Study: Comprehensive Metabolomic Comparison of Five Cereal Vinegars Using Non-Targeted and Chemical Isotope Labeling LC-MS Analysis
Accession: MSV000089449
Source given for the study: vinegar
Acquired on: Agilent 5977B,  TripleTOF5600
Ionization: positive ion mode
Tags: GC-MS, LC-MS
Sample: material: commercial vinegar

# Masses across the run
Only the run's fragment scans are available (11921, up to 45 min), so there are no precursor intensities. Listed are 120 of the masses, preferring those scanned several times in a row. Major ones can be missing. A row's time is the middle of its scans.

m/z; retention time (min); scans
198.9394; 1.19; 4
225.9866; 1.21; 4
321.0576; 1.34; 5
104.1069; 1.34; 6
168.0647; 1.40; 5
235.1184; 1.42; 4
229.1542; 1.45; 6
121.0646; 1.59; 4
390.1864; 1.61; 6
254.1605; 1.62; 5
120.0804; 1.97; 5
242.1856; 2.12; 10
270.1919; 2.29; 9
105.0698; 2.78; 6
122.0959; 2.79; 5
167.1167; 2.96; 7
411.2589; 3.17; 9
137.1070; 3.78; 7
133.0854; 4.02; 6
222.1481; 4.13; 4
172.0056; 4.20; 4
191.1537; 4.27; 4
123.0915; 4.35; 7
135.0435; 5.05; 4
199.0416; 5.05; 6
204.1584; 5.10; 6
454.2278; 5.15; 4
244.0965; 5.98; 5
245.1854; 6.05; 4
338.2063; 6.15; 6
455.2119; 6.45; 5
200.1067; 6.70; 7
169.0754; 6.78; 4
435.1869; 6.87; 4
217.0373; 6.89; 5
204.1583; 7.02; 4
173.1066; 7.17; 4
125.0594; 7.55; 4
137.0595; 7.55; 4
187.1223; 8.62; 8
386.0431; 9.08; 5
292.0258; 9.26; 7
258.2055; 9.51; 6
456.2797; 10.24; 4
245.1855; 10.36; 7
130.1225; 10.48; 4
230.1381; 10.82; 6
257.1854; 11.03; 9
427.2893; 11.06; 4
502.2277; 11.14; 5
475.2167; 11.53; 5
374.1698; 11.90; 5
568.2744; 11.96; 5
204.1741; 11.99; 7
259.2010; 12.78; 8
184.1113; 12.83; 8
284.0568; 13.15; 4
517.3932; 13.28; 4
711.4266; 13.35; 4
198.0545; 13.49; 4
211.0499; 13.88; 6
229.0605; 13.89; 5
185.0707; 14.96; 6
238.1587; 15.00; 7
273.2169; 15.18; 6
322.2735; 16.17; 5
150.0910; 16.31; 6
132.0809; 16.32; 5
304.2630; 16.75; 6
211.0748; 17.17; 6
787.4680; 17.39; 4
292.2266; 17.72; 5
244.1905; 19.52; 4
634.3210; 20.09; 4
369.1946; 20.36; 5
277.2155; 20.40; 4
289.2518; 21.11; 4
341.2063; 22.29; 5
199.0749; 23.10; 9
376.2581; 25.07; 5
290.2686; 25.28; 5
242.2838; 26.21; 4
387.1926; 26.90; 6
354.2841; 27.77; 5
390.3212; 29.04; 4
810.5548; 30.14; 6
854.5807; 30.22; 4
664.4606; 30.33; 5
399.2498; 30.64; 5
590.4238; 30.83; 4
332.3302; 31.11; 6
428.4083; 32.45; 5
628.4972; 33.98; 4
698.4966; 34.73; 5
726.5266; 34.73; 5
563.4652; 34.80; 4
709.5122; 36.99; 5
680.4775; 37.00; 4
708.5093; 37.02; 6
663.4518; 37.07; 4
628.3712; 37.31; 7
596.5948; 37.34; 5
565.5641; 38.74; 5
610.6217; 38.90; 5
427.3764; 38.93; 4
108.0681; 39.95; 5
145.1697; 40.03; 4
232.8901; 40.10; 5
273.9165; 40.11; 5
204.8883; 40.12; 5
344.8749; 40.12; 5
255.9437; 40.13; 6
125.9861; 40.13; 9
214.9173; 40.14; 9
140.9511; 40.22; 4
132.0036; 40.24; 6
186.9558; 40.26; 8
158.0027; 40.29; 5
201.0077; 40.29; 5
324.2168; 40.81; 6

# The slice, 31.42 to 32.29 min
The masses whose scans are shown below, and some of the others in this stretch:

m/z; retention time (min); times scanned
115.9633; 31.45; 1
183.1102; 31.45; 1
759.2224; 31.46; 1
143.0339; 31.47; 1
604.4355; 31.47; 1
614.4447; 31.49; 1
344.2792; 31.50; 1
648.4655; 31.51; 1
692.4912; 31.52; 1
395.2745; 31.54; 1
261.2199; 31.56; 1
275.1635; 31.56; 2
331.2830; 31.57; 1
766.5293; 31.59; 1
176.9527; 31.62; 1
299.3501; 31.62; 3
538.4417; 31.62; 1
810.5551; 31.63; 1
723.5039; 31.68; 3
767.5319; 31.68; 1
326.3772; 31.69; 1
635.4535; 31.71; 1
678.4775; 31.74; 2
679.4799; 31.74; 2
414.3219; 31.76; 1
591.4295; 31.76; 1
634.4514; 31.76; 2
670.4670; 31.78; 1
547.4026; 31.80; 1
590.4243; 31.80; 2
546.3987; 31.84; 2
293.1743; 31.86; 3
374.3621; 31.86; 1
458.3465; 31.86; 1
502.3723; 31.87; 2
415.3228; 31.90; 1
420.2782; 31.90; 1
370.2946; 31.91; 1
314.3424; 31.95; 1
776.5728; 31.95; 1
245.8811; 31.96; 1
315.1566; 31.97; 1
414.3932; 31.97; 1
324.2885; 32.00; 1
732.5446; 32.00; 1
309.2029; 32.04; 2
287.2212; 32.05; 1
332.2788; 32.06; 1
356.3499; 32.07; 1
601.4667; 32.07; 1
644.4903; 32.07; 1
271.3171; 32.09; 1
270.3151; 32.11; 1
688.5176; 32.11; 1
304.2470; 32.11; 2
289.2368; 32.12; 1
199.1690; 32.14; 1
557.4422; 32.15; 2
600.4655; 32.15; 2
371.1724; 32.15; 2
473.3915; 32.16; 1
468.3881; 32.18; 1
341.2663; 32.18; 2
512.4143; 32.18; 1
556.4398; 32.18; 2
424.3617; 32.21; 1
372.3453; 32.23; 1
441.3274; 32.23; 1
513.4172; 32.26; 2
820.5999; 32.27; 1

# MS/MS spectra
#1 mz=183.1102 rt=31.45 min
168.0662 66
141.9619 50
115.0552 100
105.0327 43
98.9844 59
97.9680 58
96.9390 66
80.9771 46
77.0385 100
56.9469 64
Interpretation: Formula: undetermined. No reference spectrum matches.

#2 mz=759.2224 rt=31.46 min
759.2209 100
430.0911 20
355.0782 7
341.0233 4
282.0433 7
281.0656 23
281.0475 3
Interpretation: Tentative formulas, best first: C38H40NaO15+ 0.21. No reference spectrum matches.

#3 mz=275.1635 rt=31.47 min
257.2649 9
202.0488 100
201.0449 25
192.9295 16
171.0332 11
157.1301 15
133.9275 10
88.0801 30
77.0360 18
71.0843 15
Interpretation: Formula: undetermined. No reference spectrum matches.

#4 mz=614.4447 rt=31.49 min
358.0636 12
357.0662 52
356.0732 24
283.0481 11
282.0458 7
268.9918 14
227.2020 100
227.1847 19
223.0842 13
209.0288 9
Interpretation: Fragments: 227.2020 C14H27O2+, 209.0288 C6H9O8+. Tentatively CCCCCCCCCCCC(=O)OCCOCCOCCOCCOCCOCCOCCOCCOCCO or a related isomer (C30H60O11, [M+NH4]+).

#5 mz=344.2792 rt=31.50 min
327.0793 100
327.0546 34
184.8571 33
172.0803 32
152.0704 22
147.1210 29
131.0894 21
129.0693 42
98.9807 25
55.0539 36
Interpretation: By mass alone: 55.0539 C4H7+. Formula: undetermined. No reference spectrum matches.

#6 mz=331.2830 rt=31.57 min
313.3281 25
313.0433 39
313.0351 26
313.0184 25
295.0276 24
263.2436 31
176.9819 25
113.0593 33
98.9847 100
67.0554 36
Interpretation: Peaks explained: 113.0593 C6H9O2+, 67.0554 C5H7+. Ion formula probably C19H39O4+.

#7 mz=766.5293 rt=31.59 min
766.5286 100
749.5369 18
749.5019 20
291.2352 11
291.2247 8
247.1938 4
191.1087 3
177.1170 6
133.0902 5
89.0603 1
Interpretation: Neutral losses: NH3 to 749.5019. Ion formula probably C39H76NO13+. This spectrum alone may not be enough to confirm it.

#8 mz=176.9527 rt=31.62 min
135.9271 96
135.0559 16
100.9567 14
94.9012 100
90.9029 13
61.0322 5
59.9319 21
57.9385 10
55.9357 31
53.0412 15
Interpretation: Likely inorganic or metal-containing ion.

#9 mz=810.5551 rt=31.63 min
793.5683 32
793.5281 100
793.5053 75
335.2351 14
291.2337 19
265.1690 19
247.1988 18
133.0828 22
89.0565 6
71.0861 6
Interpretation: Neutral losses: NH3 to 793.5281. By mass alone: 71.0861 C5H11+. Formula: undetermined. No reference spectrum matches.

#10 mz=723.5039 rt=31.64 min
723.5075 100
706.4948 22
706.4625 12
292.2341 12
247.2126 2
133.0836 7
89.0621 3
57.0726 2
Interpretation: Ion formula probably C37H72NO12+. The selected precursor is its M+1 isotope peak.

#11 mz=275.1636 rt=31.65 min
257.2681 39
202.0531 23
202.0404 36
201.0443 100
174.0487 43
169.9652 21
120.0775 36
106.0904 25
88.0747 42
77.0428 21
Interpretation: By mass alone: 88.0747 C4H10NO+. Formula: undetermined. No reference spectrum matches.

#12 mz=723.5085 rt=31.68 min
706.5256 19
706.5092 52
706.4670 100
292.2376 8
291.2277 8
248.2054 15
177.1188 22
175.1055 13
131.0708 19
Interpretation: Ion formula probably C37H72NO12+. The selected precursor is its M+1 isotope peak.

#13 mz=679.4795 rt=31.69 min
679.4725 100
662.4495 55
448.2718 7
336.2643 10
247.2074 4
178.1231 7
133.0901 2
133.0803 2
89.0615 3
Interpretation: Ion formula probably C35H68NO11+. The selected precursor is its M+1 isotope peak.

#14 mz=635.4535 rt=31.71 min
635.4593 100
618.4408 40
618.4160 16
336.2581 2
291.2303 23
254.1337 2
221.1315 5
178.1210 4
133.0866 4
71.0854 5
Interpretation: Ion formula probably C33H64NO10+. The selected precursor is its M+1 isotope peak.

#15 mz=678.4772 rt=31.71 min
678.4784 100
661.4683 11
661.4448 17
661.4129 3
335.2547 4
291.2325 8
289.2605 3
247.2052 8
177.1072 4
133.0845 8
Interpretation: Fragments: 291.2325 C19H31O2+, 247.2052 C17H27O+. Ion formula probably C35H68NO11+.

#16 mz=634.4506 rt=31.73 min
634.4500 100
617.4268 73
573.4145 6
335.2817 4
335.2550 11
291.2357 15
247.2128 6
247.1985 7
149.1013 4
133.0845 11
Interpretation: Neutral losses: NH3 to 617.4268. Tentatively Nonoxynol-9, CCCCCCCCCc1ccc(OCCOCCOCCOCCOCCOCCOCCOCCOCCO)cc1 (C33H60O10, [M+NH4]+). A better scan would help confirm this.
Structure candidates for C33H60O10 [M+NH4]+, most likely first:
58% Nonoxynol-9, CCCCCCCCCc1ccc(OCCOCCOCCOCCOCCOCCOCCOCCOCCO)cc1
42% other

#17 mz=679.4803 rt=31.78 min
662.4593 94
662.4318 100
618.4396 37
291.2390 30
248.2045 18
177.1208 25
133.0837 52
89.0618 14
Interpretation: Neutral losses: NH3 to 662.4593. Ion formula probably C35H68NO11+. The selected precursor is its M+1 isotope peak.

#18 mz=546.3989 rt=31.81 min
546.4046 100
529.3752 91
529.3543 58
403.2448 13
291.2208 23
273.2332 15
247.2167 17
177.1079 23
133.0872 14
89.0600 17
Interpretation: Neutral losses: NH3 to 529.3752. Ion formula C29H56NO8+; adduct and structure open. A better scan would help confirm this.

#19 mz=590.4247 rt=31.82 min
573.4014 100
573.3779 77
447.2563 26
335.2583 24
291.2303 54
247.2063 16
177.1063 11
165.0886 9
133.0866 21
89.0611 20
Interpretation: Neutral losses: NH3 to 573.4014. Fragments: 573.4014 C31H57O9+, 447.2563 C22H39O9+, 291.2303 C19H31O2+. Tentatively CCCCCCCCCc1ccc(OCCOCCOCCOCCOCCOCCOCCOCCO)cc1 or a related isomer (C31H56O9, [M+NH4]+).
Structure candidates for C31H56O9 [M+NH4]+, most likely first:
43% CCCCCCCCCc1ccc(OCCOCCOCCOCCOCCOCCOCCOCCO)cc1
11% CCCCCCC(C)(C)c1ccc(OCCOCCOCCOCCOCCOCCOCCOCCO)cc1
4% CCCCC(CCCC)c1ccc(OCCOCCOCCOCCOCCOCCOCCOCCO)cc1
4% CCC(C)CCC(CC)c1ccc(OCCOCCOCCOCCOCCOCCOCCOCCO)cc1
38% other

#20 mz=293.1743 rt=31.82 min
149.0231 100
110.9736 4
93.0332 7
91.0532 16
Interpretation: Fragment formulas: 149.0231 C8H5O3+, 93.0332 C6H5O+, 91.0532 C7H7+. Tentatively 2-nonoxycarbonylbenzoic acid, CCCCCCCCCOC(=O)c1ccccc1C(=O)O or a related isomer (C17H24O4, [M+H]+). Likely class: Benzene and substituted derivatives.
Structure candidates for C17H24O4 [M+H]+, most likely first:
9% 2-nonoxycarbonylbenzoic acid, CCCCCCCCCOC(=O)c1ccccc1C(=O)O
8% monoisononyl phthalate, CC(C)CCCCCCOC(=O)c1ccccc1C(=O)O
83% other

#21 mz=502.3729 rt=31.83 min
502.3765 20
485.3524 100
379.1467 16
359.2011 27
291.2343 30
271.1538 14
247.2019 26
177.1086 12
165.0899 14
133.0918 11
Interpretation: Ion formula probably C27H52NO7+. A better scan would help confirm this.

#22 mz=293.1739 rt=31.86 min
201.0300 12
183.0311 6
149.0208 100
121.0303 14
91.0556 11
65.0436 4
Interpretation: Ion formula probably C17H25O4+. This spectrum alone may not be enough to confirm it. Some main peaks are unassigned, so the spectrum may be mixed.

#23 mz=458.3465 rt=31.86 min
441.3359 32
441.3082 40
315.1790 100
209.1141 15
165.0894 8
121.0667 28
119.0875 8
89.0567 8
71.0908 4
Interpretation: Ion formula C25H48NO6+; adduct and structure open. A better scan would help confirm this.

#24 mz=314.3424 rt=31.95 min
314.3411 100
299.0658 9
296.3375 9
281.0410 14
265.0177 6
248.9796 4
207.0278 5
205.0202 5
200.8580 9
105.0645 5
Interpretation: Formula: undetermined. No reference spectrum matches.

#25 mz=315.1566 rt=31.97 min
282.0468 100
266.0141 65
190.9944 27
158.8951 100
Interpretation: Ion formula C17H24NaO4+; adduct and structure open. This ion alone may not settle the call.

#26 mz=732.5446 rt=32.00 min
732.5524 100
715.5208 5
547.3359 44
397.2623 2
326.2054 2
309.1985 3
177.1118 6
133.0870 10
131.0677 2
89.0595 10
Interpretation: Neutral losses: NH3 to 715.5208. Fragment formulas: 547.3359 C24H51O13+, 133.0870 C6H13O3+, 89.0595 C4H9O2+. Likely formula C36H74O13 ([M+NH4]+, ion C36H78NO13+).
Structure candidates for C36H74O13 [M+NH4]+, most likely first:
35% CCCCCCCCCCCCOCCOCCOCCOCCOCCOCCOCCOCCOCCOCCOCCOCCO
4% CCCCCCCCCCC(C)OCCOCCOCCOCCOCCOCCOCCOCCOCCOCCOCCOCCO (in silico)
61% other

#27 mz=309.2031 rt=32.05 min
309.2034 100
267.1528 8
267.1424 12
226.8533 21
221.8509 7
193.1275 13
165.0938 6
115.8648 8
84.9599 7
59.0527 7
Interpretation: Ion formula C16H30NaO4+; adduct and structure open. This ion alone may not settle the call.

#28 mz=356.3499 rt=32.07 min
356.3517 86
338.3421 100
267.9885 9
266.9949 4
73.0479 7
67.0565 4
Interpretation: Ion formula C22H46NO2+; adduct and structure open.
Structure candidates for C22H45NO2 [M+H]+, most likely first:
9% 22-aminodocosanoic acid, NCCCCCCCCCCCCCCCCCCCCCC(=O)O
4% 6-(hexadecylamino)hexanoic acid, CCCCCCCCCCCCCCCCNCCCCCC(=O)O
87% other

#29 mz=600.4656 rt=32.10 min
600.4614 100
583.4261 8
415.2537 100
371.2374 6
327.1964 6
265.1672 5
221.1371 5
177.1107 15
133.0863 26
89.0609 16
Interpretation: By mass alone: 89.0609 C4H9O2+. Formula: undetermined. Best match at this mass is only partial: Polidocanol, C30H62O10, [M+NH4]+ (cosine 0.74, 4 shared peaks).

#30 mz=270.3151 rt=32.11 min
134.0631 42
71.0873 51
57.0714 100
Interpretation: Ion formula C18H40N+; adduct and structure open. A better scan would help confirm this.

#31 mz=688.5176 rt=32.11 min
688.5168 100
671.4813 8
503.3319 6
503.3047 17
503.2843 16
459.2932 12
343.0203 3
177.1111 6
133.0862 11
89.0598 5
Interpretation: Ion formula probably C34H74NO12+.

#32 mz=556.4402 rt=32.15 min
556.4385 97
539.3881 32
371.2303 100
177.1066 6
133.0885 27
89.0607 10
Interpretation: Fragment formulas: 371.2303 C16H35O9+, 89.0607 C4H9O2+. Ion formula probably C28H62NO9+.

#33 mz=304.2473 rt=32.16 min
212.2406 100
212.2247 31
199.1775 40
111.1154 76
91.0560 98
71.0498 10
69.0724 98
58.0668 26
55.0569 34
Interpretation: Ion formula C16H34NO4+; adduct and structure open. A better scan would help confirm this. Some main peaks are unassigned, so the spectrum may be mixed.

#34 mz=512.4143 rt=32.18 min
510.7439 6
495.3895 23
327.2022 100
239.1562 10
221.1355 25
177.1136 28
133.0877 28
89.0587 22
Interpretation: Fragments: 495.3895 C26H55O8+, 327.2022 C14H31O8+, 89.0587 C4H9O2+. Ion formula C26H58NO8+; adduct and structure open. Likely class: Organooxygen compounds.

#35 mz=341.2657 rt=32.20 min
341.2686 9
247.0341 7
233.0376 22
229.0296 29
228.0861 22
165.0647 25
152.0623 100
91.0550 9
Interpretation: By mass alone: 91.0550 C7H7+. Tentative formulas, best first: C20H37O4+ 0.09. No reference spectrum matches.

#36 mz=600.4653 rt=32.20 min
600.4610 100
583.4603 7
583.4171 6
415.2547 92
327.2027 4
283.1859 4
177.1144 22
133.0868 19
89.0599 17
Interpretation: By mass alone: 133.0868 C6H13O3+, 89.0599 C4H9O2+. Formula: undetermined. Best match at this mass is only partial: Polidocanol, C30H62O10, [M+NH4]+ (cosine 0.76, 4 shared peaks).

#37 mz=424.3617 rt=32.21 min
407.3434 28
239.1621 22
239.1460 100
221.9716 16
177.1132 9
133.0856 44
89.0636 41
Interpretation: Ion formula probably C22H50NO6+. This spectrum alone may not be enough to confirm it. Some main peaks are unassigned, so the spectrum may be mixed.

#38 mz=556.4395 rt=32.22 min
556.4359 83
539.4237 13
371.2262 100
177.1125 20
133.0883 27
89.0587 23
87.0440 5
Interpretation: By mass alone: 89.0587 C4H9O2+, 87.0440 C4H7O2+. Formula: undetermined. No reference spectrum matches.

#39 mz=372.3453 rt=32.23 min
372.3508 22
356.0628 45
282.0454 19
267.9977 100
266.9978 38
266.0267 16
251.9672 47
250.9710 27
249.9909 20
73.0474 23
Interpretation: Ion formula probably C22H46NO3+. This spectrum alone may not be enough to confirm it. Some main peaks are unassigned, so the spectrum may be mixed.

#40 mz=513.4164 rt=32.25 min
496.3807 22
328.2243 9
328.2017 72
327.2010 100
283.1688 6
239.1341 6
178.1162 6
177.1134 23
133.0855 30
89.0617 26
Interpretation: Likely formula C26H54O8 ([M+NH4]+, ion C26H58NO8+). Likely class: Organooxygen compounds. The selected precursor is its M+1 isotope peak.

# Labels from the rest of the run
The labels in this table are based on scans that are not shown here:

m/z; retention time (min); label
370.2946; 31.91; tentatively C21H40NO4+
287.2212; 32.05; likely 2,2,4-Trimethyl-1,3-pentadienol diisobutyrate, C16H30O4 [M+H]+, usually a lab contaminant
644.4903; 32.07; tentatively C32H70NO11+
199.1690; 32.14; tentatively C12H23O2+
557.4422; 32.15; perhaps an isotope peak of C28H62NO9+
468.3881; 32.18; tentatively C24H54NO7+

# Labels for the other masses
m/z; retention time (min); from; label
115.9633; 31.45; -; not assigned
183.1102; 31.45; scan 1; not assigned
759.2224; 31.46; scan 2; not assigned
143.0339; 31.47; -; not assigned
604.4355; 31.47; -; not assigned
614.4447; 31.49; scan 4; tentatively CCCCCCCCCCCC(=O)OCCOCCOCCOCCOCCOCCOCCOCCOCCO or an isomer, C30H60O11 [M+NH4]+, usually a lab contaminant
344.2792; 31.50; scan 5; not assigned
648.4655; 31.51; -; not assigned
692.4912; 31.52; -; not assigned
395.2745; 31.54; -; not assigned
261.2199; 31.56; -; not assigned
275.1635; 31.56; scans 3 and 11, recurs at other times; not assigned (perhaps background, or a peak's tail)
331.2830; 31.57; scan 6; tentatively C19H39O4+
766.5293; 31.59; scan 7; tentatively C39H76NO13+
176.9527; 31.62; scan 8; probably an inorganic or metal-containing ion
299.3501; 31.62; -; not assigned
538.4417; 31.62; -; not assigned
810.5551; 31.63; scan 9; not assigned
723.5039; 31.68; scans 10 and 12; perhaps an isotope peak of C37H72NO12+
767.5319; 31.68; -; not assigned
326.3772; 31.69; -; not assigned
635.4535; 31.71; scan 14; perhaps an isotope peak of C33H64NO10+
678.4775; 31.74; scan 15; tentatively C35H68NO11+, in a PEG-type series, so probably a contaminant
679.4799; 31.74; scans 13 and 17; perhaps an isotope peak of C35H68NO11+
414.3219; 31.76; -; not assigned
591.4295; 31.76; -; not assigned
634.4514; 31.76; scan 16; tentatively Nonoxynol-9, C33H60O10 [M+NH4]+, usually a lab contaminant
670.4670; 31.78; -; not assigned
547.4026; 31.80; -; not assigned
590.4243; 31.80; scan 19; tentatively CCCCCCCCCc1ccc(OCCOCCOCCOCCOCCOCCOCCOCCO)cc1 or an isomer, C31H56O9 [M+NH4]+, usually a lab contaminant
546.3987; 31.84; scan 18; probably C29H56NO8+, in a PEG-type series, so probably a contaminant
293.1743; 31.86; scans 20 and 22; tentatively 2-nonoxycarbonylbenzoic acid or an isomer, C17H24O4 [M+H]+, usually a lab contaminant
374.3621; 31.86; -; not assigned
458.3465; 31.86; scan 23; probably C25H48NO6+
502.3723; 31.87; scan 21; tentatively C27H52NO7+, in a PEG-type series, so probably a contaminant
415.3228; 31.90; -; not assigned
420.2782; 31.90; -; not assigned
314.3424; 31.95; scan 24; not assigned
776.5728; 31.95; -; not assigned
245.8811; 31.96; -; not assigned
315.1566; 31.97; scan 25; probably C17H24NaO4+
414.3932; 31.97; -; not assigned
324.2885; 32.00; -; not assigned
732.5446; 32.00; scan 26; probably C36H74O13 [M+NH4]+
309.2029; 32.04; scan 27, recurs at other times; probably C16H30NaO4+ (perhaps background, or a peak's tail)
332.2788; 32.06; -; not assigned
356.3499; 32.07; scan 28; C22H46NO2+
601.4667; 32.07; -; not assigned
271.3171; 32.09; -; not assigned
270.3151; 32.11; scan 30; probably C18H40N+
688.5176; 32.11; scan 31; tentatively C34H74NO12+
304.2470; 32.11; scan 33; probably C16H34NO4+ (the spectrum may be mixed)
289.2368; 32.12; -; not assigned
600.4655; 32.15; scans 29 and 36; not assigned
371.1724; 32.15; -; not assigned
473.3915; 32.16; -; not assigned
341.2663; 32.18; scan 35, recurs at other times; not assigned (perhaps background, or a peak's tail)
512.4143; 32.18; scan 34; C26H58NO8+
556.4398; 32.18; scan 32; tentatively C28H62NO9+
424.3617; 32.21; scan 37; tentatively C22H50NO6+ (the spectrum may be mixed)
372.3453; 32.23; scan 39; tentatively C22H46NO3+ (the spectrum may be mixed)
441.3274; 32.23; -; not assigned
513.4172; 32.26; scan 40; perhaps an isotope peak of C26H58NO8+
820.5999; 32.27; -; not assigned